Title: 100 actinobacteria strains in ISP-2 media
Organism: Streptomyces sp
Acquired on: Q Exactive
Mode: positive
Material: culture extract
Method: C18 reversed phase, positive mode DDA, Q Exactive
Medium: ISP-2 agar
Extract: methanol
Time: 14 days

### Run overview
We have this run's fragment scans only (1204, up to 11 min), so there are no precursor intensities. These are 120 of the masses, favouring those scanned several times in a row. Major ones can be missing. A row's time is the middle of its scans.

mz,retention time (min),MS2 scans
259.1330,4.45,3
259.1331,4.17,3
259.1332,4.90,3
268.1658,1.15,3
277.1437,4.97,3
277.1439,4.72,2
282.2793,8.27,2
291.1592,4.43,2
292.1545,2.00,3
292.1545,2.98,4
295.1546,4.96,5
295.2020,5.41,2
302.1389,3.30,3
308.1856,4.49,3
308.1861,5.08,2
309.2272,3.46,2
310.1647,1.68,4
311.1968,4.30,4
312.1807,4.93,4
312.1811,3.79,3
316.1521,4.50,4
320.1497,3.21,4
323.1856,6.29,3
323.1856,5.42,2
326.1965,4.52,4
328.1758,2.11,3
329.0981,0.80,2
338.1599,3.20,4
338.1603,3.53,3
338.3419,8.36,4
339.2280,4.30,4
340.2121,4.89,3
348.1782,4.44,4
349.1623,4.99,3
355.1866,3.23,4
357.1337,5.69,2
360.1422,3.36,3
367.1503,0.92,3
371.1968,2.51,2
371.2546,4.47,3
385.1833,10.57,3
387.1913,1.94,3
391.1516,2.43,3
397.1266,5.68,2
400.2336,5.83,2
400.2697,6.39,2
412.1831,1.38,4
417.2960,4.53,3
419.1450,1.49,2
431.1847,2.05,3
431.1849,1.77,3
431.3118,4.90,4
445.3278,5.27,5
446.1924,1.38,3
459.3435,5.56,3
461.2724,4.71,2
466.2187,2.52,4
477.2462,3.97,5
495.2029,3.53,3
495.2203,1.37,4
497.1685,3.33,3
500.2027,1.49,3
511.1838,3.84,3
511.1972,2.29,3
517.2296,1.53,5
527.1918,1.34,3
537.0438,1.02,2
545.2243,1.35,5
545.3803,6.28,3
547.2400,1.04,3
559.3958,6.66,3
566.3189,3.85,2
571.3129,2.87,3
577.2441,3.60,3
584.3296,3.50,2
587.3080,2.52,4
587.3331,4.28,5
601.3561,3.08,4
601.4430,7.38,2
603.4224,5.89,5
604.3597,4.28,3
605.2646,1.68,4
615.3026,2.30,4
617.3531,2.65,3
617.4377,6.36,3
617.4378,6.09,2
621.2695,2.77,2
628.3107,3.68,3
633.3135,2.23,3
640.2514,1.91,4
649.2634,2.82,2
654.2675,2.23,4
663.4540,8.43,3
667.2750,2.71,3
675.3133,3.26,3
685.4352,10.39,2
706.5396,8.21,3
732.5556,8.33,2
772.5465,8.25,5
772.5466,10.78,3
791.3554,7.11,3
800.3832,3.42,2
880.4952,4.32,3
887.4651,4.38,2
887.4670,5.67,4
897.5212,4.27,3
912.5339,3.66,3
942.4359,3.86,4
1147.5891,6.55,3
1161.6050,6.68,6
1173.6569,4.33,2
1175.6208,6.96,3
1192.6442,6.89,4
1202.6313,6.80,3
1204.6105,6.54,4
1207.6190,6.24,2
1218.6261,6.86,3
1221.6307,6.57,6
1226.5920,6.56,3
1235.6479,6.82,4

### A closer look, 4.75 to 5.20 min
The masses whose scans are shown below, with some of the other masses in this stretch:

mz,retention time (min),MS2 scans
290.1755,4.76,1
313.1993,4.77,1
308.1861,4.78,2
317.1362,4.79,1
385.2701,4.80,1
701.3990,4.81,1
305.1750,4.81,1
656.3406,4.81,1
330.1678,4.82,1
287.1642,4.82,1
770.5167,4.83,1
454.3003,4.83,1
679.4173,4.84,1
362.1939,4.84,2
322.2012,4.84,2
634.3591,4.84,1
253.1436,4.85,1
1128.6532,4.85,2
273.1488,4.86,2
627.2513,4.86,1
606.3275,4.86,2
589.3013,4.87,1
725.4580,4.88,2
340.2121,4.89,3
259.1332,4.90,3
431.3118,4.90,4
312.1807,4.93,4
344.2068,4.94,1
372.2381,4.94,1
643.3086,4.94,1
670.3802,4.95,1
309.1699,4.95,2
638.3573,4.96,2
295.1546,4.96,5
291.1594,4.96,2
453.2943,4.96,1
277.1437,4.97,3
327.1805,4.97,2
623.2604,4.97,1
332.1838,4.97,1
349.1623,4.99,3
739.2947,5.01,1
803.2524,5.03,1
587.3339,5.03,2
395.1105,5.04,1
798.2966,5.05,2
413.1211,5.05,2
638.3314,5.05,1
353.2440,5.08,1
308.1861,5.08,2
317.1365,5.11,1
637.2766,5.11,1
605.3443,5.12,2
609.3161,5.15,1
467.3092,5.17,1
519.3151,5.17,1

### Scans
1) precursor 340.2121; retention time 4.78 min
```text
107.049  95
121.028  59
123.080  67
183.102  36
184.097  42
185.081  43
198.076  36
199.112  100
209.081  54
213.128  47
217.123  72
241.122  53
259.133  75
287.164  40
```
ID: Composition C18H30NO5+; not identified further.
Assigned peaks: 107.049: C7H7O+; 121.028: C7H5O2+; 123.080: C8H11O+; 183.102: C10H15O3+; 184.097: C9H14NO3+; 185.081: C9H13O4+; 198.076: C9H12NO4+; 209.081: C11H13O4+; 213.128: C15H17O+; 241.122: C16H17O2+; 259.133: C16H19O3+; 287.164: C18H23O3+ loss of 2 H2O + NH3

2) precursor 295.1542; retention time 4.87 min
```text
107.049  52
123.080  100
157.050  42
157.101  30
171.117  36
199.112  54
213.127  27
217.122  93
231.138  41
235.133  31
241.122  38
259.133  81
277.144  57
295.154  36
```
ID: Composition C16H23O5+; not identified further.
Assigned peaks: 107.049: C7H7O+; 123.080: C8H11O+; 157.050: C7H9O4+; 157.101: C12H13+; 171.117: C13H15+; 199.112: C14H15O+; 213.127: C15H17O+; 217.122: C14H17O2+ loss of C2H6O3; 231.138: C15H19O2+ loss of CH2O2 + H2O; 235.133: C14H19O3+ loss of C2H4O2; 241.122: C16H17O2+ loss of 3 H2O; 259.133: C16H19O3+ loss of 2 H2O; 277.144: C16H21O4+ loss of H2O; 295.154: C16H23O5+ (precursor)

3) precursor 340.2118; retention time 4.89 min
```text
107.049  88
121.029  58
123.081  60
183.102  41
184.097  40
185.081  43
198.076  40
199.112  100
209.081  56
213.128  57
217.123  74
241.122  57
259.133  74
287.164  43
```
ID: Composition C18H30NO5+; not identified further.
Assigned peaks: 107.049: C7H7O+; 121.029: C7H5O2+; 123.081: C8H11O+; 183.102: C10H15O3+; 184.097: C9H14NO3+; 185.081: C9H13O4+; 198.076: C9H12NO4+; 209.081: C11H13O4+; 213.128: C15H17O+; 241.122: C16H17O2+; 259.133: C16H19O3+; 287.164: C18H23O3+ loss of 2 H2O + NH3

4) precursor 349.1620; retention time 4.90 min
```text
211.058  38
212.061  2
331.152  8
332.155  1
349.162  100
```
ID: C17H26NaO6+; most likely C17H26O6 as [M+Na]+. No structure assigned.
Assigned peaks: 211.058: C8H12NaO5+; 331.152: C17H24NaO5+ loss of H2O; 349.162: C17H26NaO6+ (precursor)

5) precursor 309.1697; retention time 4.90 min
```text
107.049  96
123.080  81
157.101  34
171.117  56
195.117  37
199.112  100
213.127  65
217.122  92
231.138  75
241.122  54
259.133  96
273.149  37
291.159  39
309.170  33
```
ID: Composition C17H25O5+; not identified further.
Assigned peaks: 107.049: C7H7O+; 123.080: C8H11O+; 157.101: C12H13+; 171.117: C13H15+; 195.117: C15H15+; 199.112: C14H15O+; 213.127: C15H17O+; 217.122: C14H17O2+ loss of C3H8O3; 231.138: C15H19O2+ loss of C2H6O3; 241.122: C16H17O2+; 259.133: C16H19O3+; 273.149: C17H21O3+ loss of 2 H2O; 291.159: C17H23O4+ loss of H2O; 309.170: C17H25O5+ (precursor)

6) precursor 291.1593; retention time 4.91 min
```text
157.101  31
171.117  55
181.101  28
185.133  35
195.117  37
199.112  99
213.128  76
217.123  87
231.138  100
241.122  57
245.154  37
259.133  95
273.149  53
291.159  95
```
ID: Composition C17H23O4+; not identified further.
Assigned peaks: 157.101: C12H13+; 171.117: C13H15+; 181.101: C14H13+; 185.133: C14H17+; 195.117: C15H15+; 199.112: C14H15O+ loss of C3H8O3; 213.128: C15H17O+ loss of C2H6O3; 217.123: C14H17O2+ loss of C3H6O2; 231.138: C15H19O2+ loss of C2H4O2; 241.122: C16H17O2+; 245.154: C16H21O2+ loss of CH2O2; 259.133: C16H19O3+ loss of CH4O; 273.149: C17H21O3+ loss of H2O; 291.159: C17H23O4+ (precursor)

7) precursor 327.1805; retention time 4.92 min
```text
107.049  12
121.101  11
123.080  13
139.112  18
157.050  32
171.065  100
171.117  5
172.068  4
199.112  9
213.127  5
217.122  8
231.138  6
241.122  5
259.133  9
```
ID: Appears at about the same time as scan 4, and the two masses fit one molecule, C17H26O6, as [M+Na]+ there and [M+H]+ here. The ion is then C17H27O6+.
Assigned peaks: 107.049: C7H7O+; 121.101: C9H13+; 123.080: C8H11O+; 139.112: C9H15O+; 157.050: C7H9O4+; 171.065: C8H11O4+; 171.117: C13H15+; 199.112: C14H15O+; 213.127: C15H17O+; 217.122: C14H17O2+; 231.138: C15H19O2+; 241.122: C16H17O2+; 259.133: C16H19O3+

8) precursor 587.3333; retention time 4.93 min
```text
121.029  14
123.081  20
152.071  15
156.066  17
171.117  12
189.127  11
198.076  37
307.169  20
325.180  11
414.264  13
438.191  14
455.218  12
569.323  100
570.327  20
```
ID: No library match. Formula candidates: C32H47N2O8+ 0.74. The first would be C32H46N2O8 as [M+H]+. If C32H47N2O8+: fragments: 569.323 C32H45N2O7+, 455.218 C25H31N2O6+, 414.264 C25H36NO4+, 325.180 C21H25O3+, 307.169 C21H23O2+, 198.076 C9H12NO4+, 189.127 C13H17O+, 171.117 C13H15+, 156.066 C7H10NO3+, 152.071 C8H10NO2+, 123.081 C8H11O+, 121.029 C7H5O2+. Precursor loses H2O to 569.323.

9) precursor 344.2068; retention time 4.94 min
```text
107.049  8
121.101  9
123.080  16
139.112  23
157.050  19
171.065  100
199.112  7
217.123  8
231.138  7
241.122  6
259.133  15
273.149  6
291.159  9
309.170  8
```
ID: Comes out with scan 4, and together they fit one molecule, C17H26O6, as [M+Na]+ there and [M+NH4]+ here. The ion is then C17H30NO6+.
Assigned peaks: 107.049: C7H7O+; 121.101: C9H13+; 123.080: C8H11O+; 139.112: C9H15O+; 157.050: C7H9O4+; 171.065: C8H11O4+; 199.112: C14H15O+; 217.123: C14H17O2+; 231.138: C15H19O2+; 241.122: C16H17O2+; 259.133: C16H19O3+; 273.149: C17H21O3+; 291.159: C17H23O4+ loss of 2 H2O + NH3; 309.170: C17H25O5+ loss of H2O + NH3

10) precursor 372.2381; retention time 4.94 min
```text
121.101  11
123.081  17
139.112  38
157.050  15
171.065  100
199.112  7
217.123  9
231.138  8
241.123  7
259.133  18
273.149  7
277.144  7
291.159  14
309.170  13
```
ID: Ion formula probably C19H34NO6+.
Assigned peaks: 121.101: C9H13+; 123.081: C8H11O+; 139.112: C9H15O+; 157.050: C7H9O4+; 171.065: C8H11O4+; 199.112: C14H15O+; 241.123: C16H17O2+; 259.133: C16H19O3+; 273.149: C17H21O3+; 277.144: C16H21O4+; 291.159: C17H23O4+; 309.170: C17H25O5+

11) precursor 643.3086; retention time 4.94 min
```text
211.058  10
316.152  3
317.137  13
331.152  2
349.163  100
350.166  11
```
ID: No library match. Formula candidates: C33H48NaO11+ 0.17.

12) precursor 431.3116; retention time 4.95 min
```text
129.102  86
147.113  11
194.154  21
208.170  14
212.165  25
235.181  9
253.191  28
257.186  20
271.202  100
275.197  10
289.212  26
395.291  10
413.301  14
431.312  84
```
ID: Composition C22H43N2O6+; not identified further. Likely class: Carboxylic acids and derivatives.
Assigned peaks: 129.102: C6H13N2O+; 147.113: C6H15N2O2+; 194.154: C12H20NO+; 208.170: C13H22NO+; 212.165: C12H22NO2+; 235.181: C14H23N2O+; 253.191: C14H25N2O2+; 257.186: C13H25N2O3+; 271.202: C14H27N2O3+; 275.197: C13H27N2O4+; 289.212: C14H29N2O4+; 395.291: C22H39N2O4+ loss of 2 H2O; 413.301: C22H41N2O5+ loss of H2O; 431.312: C22H43N2O6+ (precursor)

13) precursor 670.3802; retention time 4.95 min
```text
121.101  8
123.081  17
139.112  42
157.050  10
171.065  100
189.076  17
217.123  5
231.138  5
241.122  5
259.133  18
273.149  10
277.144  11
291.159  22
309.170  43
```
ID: Ion formula probably C34H56NO12+.
Assigned peaks: 121.101: C9H13+; 123.081: C8H11O+; 139.112: C9H15O+; 157.050: C7H9O4+; 171.065: C8H11O4+; 189.076: C8H13O5+; 217.123: C14H17O2+; 231.138: C15H19O2+; 241.122: C16H17O2+; 259.133: C16H19O3+; 273.149: C17H21O3+; 277.144: C16H21O4+; 291.159: C17H23O4+; 309.170: C17H25O5+

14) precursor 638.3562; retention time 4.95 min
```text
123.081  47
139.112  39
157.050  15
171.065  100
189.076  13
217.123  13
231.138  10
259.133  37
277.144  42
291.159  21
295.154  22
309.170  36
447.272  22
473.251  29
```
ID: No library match. Formula candidates: C33H52NO11+ 0.09. By mass alone: 139.112 C9H15O+.

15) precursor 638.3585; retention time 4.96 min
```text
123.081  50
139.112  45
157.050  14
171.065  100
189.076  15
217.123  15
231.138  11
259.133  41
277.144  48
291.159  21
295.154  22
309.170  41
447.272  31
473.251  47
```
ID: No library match. No formula scored well.

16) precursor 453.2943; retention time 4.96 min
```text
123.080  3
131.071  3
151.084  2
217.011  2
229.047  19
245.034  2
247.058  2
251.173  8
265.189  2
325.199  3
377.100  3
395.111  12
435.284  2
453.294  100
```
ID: C22H42N2NaO6+; most likely C22H42N2O6 as [M+Na]+. No structure assigned. Likely class: Carboxylic acids and derivatives. This ion alone may not settle the call.
Assigned peaks: 123.080: C8H11O+; 131.071: C6H11O3+; 151.084: C6H12N2NaO+; 251.173: C12H24N2NaO2+; 265.189: C13H26N2NaO2+; 325.199: C16H30NaO5+; 435.284: C22H40N2NaO5+ loss of H2O; 453.294: C22H42N2NaO6+ (precursor)

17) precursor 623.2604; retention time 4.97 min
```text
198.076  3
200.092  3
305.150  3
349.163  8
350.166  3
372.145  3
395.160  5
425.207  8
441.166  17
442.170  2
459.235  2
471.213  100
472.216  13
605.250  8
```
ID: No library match. Formula candidates: C33H39N2O10+ 0.30.

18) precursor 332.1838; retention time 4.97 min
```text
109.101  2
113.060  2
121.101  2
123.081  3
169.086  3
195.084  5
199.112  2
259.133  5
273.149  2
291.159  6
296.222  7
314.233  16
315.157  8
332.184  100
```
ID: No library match. No formula scored well. Precursor loses NH3 to 315.157. By mass alone: 121.101 C9H13+, 109.101 C8H13+.

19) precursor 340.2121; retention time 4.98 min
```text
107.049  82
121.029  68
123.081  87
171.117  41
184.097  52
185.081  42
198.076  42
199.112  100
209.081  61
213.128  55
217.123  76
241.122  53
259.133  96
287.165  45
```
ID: Composition C18H30NO5+; not identified further.
Assigned peaks: 107.049: C7H7O+; 121.029: C7H5O2+; 123.081: C8H11O+; 171.117: C13H15+; 184.097: C9H14NO3+; 185.081: C9H13O4+; 198.076: C9H12NO4+; 209.081: C11H13O4+; 213.128: C15H17O+; 241.122: C16H17O2+; 259.133: C16H19O3+; 287.165: C18H23O3+ loss of 2 H2O + NH3

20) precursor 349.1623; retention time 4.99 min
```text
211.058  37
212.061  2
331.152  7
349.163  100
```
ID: C17H26NaO6+; most likely C17H26O6 as [M+Na]+. No structure assigned.
Assigned peaks: 211.058: C8H12NaO5+; 331.152: C17H24NaO5+ loss of H2O; 349.163: C17H26NaO6+ (precursor)

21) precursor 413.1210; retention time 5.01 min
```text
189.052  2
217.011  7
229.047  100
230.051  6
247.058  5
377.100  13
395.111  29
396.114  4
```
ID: C20H22NaO8+; most likely C20H22O8 as [M+Na]+. No structure assigned. Likely class: Linear 1,3-diarylpropanoids.
Assigned peaks: 217.011: C9H6NaO5+; 229.047: C11H10NaO4+; 247.058: C11H12NaO5+; 395.111: C20H20NaO7+ loss of H2O
Structure candidates for C20H22O8 [M+Na]+, most likely first: Chresdihydrochalcone, COc1ccc(OC)c(C(O)C(C)C(=O)c2ccc(OC)c(C(=O)O)c2O)c1: 0.43; other: 0.57

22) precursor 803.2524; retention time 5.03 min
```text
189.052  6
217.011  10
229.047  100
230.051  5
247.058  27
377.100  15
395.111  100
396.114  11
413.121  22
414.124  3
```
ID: Comes out with scan 21, and the two masses fit one molecule, C20H22O8, as [M+Na]+ there and [2M+Na]+ here. The ion is then C40H44NaO16+.
Assigned peaks: 189.052: C9H10NaO3+; 217.011: C9H6NaO5+; 229.047: C11H10NaO4+; 247.058: C11H12NaO5+; 377.100: C20H18NaO6+; 395.111: C20H20NaO7+

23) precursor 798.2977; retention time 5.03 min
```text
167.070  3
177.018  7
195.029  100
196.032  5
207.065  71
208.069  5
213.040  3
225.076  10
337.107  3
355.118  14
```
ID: Ion formula probably C40H48NO16+. This ion alone may not settle the call.
Assigned peaks: 177.018: C9H5O4+; 195.029: C9H7O5+; 207.065: C11H11O4+; 225.076: C11H13O5+; 355.118: C20H19O6+

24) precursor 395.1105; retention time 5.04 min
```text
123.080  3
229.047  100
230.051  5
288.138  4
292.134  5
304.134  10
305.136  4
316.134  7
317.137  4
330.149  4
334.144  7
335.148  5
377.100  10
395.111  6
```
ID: Ion formula probably C20H20NaO7+.
Assigned peaks: 229.047: C11H10NaO4+; 377.100: C20H18NaO6+ loss of H2O; 395.111: C20H20NaO7+ (precursor)

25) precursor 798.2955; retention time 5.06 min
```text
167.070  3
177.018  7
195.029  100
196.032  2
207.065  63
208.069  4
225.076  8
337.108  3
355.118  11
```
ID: C40H48NO16+; most likely C20H22O8 as [2M+NH4]+. No structure assigned. This ion alone may not settle the call.
Assigned peaks: 177.018: C9H5O4+; 195.029: C9H7O5+; 207.065: C11H11O4+; 225.076: C11H13O5+; 355.118: C20H19O6+

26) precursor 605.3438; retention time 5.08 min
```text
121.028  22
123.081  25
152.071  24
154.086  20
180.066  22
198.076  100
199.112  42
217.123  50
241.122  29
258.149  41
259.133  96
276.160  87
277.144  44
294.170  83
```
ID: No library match. Formula candidates: C32H49N2O9+ 0.15. By mass alone: 152.071 C8H10NO2+.

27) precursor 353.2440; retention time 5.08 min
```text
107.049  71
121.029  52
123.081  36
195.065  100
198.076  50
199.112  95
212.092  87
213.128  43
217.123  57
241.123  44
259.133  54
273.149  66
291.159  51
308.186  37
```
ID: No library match. No formula scored well. Precursor loses C2H7N to 308.186. By mass alone: 107.049 C7H7O+.

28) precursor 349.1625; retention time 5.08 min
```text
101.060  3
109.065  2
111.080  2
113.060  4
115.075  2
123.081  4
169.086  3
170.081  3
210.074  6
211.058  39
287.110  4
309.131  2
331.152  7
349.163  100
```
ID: Ion formula probably C17H26NaO6+.
Assigned peaks: 101.060: C5H9O2+; 109.065: C7H9O+; 111.080: C7H11O+; 113.060: C6H9O2+; 115.075: C6H11O2+; 123.081: C8H11O+; 169.086: C9H13O3+; 211.058: C8H12NaO5+; 309.131: C14H22NaO6+ loss of C3H4; 331.152: C17H24NaO5+ loss of H2O; 349.163: C17H26NaO6+ (precursor)

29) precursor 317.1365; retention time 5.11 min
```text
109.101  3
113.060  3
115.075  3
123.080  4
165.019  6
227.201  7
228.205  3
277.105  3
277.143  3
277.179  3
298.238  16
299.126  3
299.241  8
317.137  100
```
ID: Composition C16H22NaO5+; not identified further. This ion alone may not settle the call.

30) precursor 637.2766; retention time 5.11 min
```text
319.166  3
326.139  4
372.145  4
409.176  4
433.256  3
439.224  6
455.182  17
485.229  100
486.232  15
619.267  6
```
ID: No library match. Formula candidates: C34H41N2O10+ 0.28.

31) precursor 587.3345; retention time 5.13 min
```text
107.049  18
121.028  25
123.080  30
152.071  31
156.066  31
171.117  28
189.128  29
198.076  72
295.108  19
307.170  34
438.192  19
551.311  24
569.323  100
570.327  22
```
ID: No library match. Formula candidates: C32H47N2O8+ 0.57. The first would be C32H46N2O8 as [M+H]+. If C32H47N2O8+: fragment formulas: 569.323 C32H45N2O7+, 551.311 C32H43N2O6+, 307.170 C21H23O2+, 295.108 C17H15N2O3+, 198.076 C9H12NO4+, 189.128 C13H17O+, 171.117 C13H15+, 156.066 C7H10NO3+, 152.071 C8H10NO2+, 123.080 C8H11O+, 121.028 C7H5O2+, 107.049 C7H7O+. Precursor loses H2O to 569.323.

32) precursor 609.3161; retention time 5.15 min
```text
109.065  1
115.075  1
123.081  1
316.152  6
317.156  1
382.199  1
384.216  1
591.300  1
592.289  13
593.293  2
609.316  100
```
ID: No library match. No formula scored well. Precursor loses NH3 to 592.289. By mass alone: 123.081 C8H11O+.

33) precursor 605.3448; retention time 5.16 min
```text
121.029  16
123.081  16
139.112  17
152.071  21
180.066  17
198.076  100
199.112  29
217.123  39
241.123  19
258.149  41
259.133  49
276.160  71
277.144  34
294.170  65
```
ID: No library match. Formula candidates: C32H49N2O9+ 0.10. By mass alone: 152.071 C8H10NO2+, 139.112 C9H15O+, 123.081 C8H11O+.

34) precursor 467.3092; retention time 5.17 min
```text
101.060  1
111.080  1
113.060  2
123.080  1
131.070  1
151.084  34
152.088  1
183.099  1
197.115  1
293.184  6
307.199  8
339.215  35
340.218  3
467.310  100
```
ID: C23H44N2NaO6+; most likely C23H44N2O6 as [M+Na]+. No structure assigned. Likely class: Carboxylic acids and derivatives. This ion alone may not settle the call.
Assigned peaks: 113.060: C6H9O2+; 123.080: C8H11O+; 151.084: C6H12N2NaO+; 293.184: C14H26N2NaO3+; 307.199: C15H28N2NaO3+; 339.215: C17H32NaO5+; 467.310: C23H44N2NaO6+ (precursor)

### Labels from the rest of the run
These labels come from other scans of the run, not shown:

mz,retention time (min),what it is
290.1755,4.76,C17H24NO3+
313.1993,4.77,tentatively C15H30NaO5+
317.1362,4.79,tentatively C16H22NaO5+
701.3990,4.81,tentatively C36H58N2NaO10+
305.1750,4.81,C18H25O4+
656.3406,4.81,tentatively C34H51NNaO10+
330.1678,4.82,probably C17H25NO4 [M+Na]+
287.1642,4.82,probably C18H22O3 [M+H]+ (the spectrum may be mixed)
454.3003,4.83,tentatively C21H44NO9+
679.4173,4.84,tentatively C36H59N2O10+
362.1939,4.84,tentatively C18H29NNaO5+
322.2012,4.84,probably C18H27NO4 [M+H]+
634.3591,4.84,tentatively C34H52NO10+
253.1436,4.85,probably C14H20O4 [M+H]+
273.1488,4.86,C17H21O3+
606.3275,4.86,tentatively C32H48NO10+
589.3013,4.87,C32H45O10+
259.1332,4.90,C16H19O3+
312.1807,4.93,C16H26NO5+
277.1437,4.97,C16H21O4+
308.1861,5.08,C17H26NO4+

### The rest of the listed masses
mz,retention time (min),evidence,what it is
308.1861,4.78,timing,probably [M+H]+ of the molecule that gives 330.1678 (C17H25NO4)
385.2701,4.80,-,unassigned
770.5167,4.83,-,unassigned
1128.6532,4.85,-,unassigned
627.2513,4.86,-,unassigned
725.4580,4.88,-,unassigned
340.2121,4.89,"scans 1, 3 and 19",C18H30NO5+
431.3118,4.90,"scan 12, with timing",probably [M+H]+ of the molecule that gives 453.2943 (C22H42N2O6)
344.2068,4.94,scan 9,probably C17H26O6 [M+NH4]+
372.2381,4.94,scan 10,tentatively C19H34NO6+
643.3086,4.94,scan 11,unassigned
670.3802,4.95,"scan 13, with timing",probably [2M+NH4]+ of the molecule that gives 344.2068 (C17H26O6)
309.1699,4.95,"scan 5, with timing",probably [M+H-H2O]+ of the molecule that gives 344.2068 (C17H26O6)
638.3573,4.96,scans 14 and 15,unassigned
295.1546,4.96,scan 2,C16H23O5+
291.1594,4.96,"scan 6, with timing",probably [M+H-2H2O]+ of the molecule that gives 344.2068 (C17H26O6)
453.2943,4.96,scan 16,probably C22H42N2O6 [M+Na]+
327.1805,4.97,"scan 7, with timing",probably [M+H]+ of the molecule that gives 344.2068 (C17H26O6)
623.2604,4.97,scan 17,unassigned
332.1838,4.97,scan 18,unassigned
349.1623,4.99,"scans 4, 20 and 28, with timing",probably [M+Na]+ of the molecule that gives 344.2068 (C17H26O6)
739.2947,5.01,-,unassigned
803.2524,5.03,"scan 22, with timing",probably [2M+Na]+ of the molecule that gives 413.1211 (C20H22O8)
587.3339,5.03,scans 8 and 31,unassigned
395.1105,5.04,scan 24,tentatively C20H20NaO7+
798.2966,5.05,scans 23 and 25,probably C20H22O8 [2M+NH4]+
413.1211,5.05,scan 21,probably C20H22O8 [M+Na]+
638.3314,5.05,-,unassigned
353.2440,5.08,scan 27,unassigned
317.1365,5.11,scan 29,probably C16H22NaO5+
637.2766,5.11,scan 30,unassigned
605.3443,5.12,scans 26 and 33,unassigned
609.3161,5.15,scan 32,unassigned
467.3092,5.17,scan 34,probably C23H44N2O6 [M+Na]+
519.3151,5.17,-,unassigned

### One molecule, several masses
- At 4.82 min, 2 masses probably come from one molecule, C17H25NO4: 330.1678 [M+Na]+ and 308.1861 [M+H]+.
- At 4.94 min, 6 masses probably come from one molecule, C17H26O6: 344.2068 [M+NH4]+, 327.1805 [M+H]+, 349.1623 [M+Na]+, 309.1699 [M+H-H2O]+, 291.1594 [M+H-2H2O]+ and 670.3802 [2M+NH4]+.
- At 4.96 min, 2 masses probably come from one molecule, C22H42N2O6: 453.2943 [M+Na]+ and 431.3118 [M+H]+.
- At 5.05 min, 2 masses probably come from one molecule, C20H22O8: 413.1211 [M+Na]+ and 803.2524 [2M+Na]+.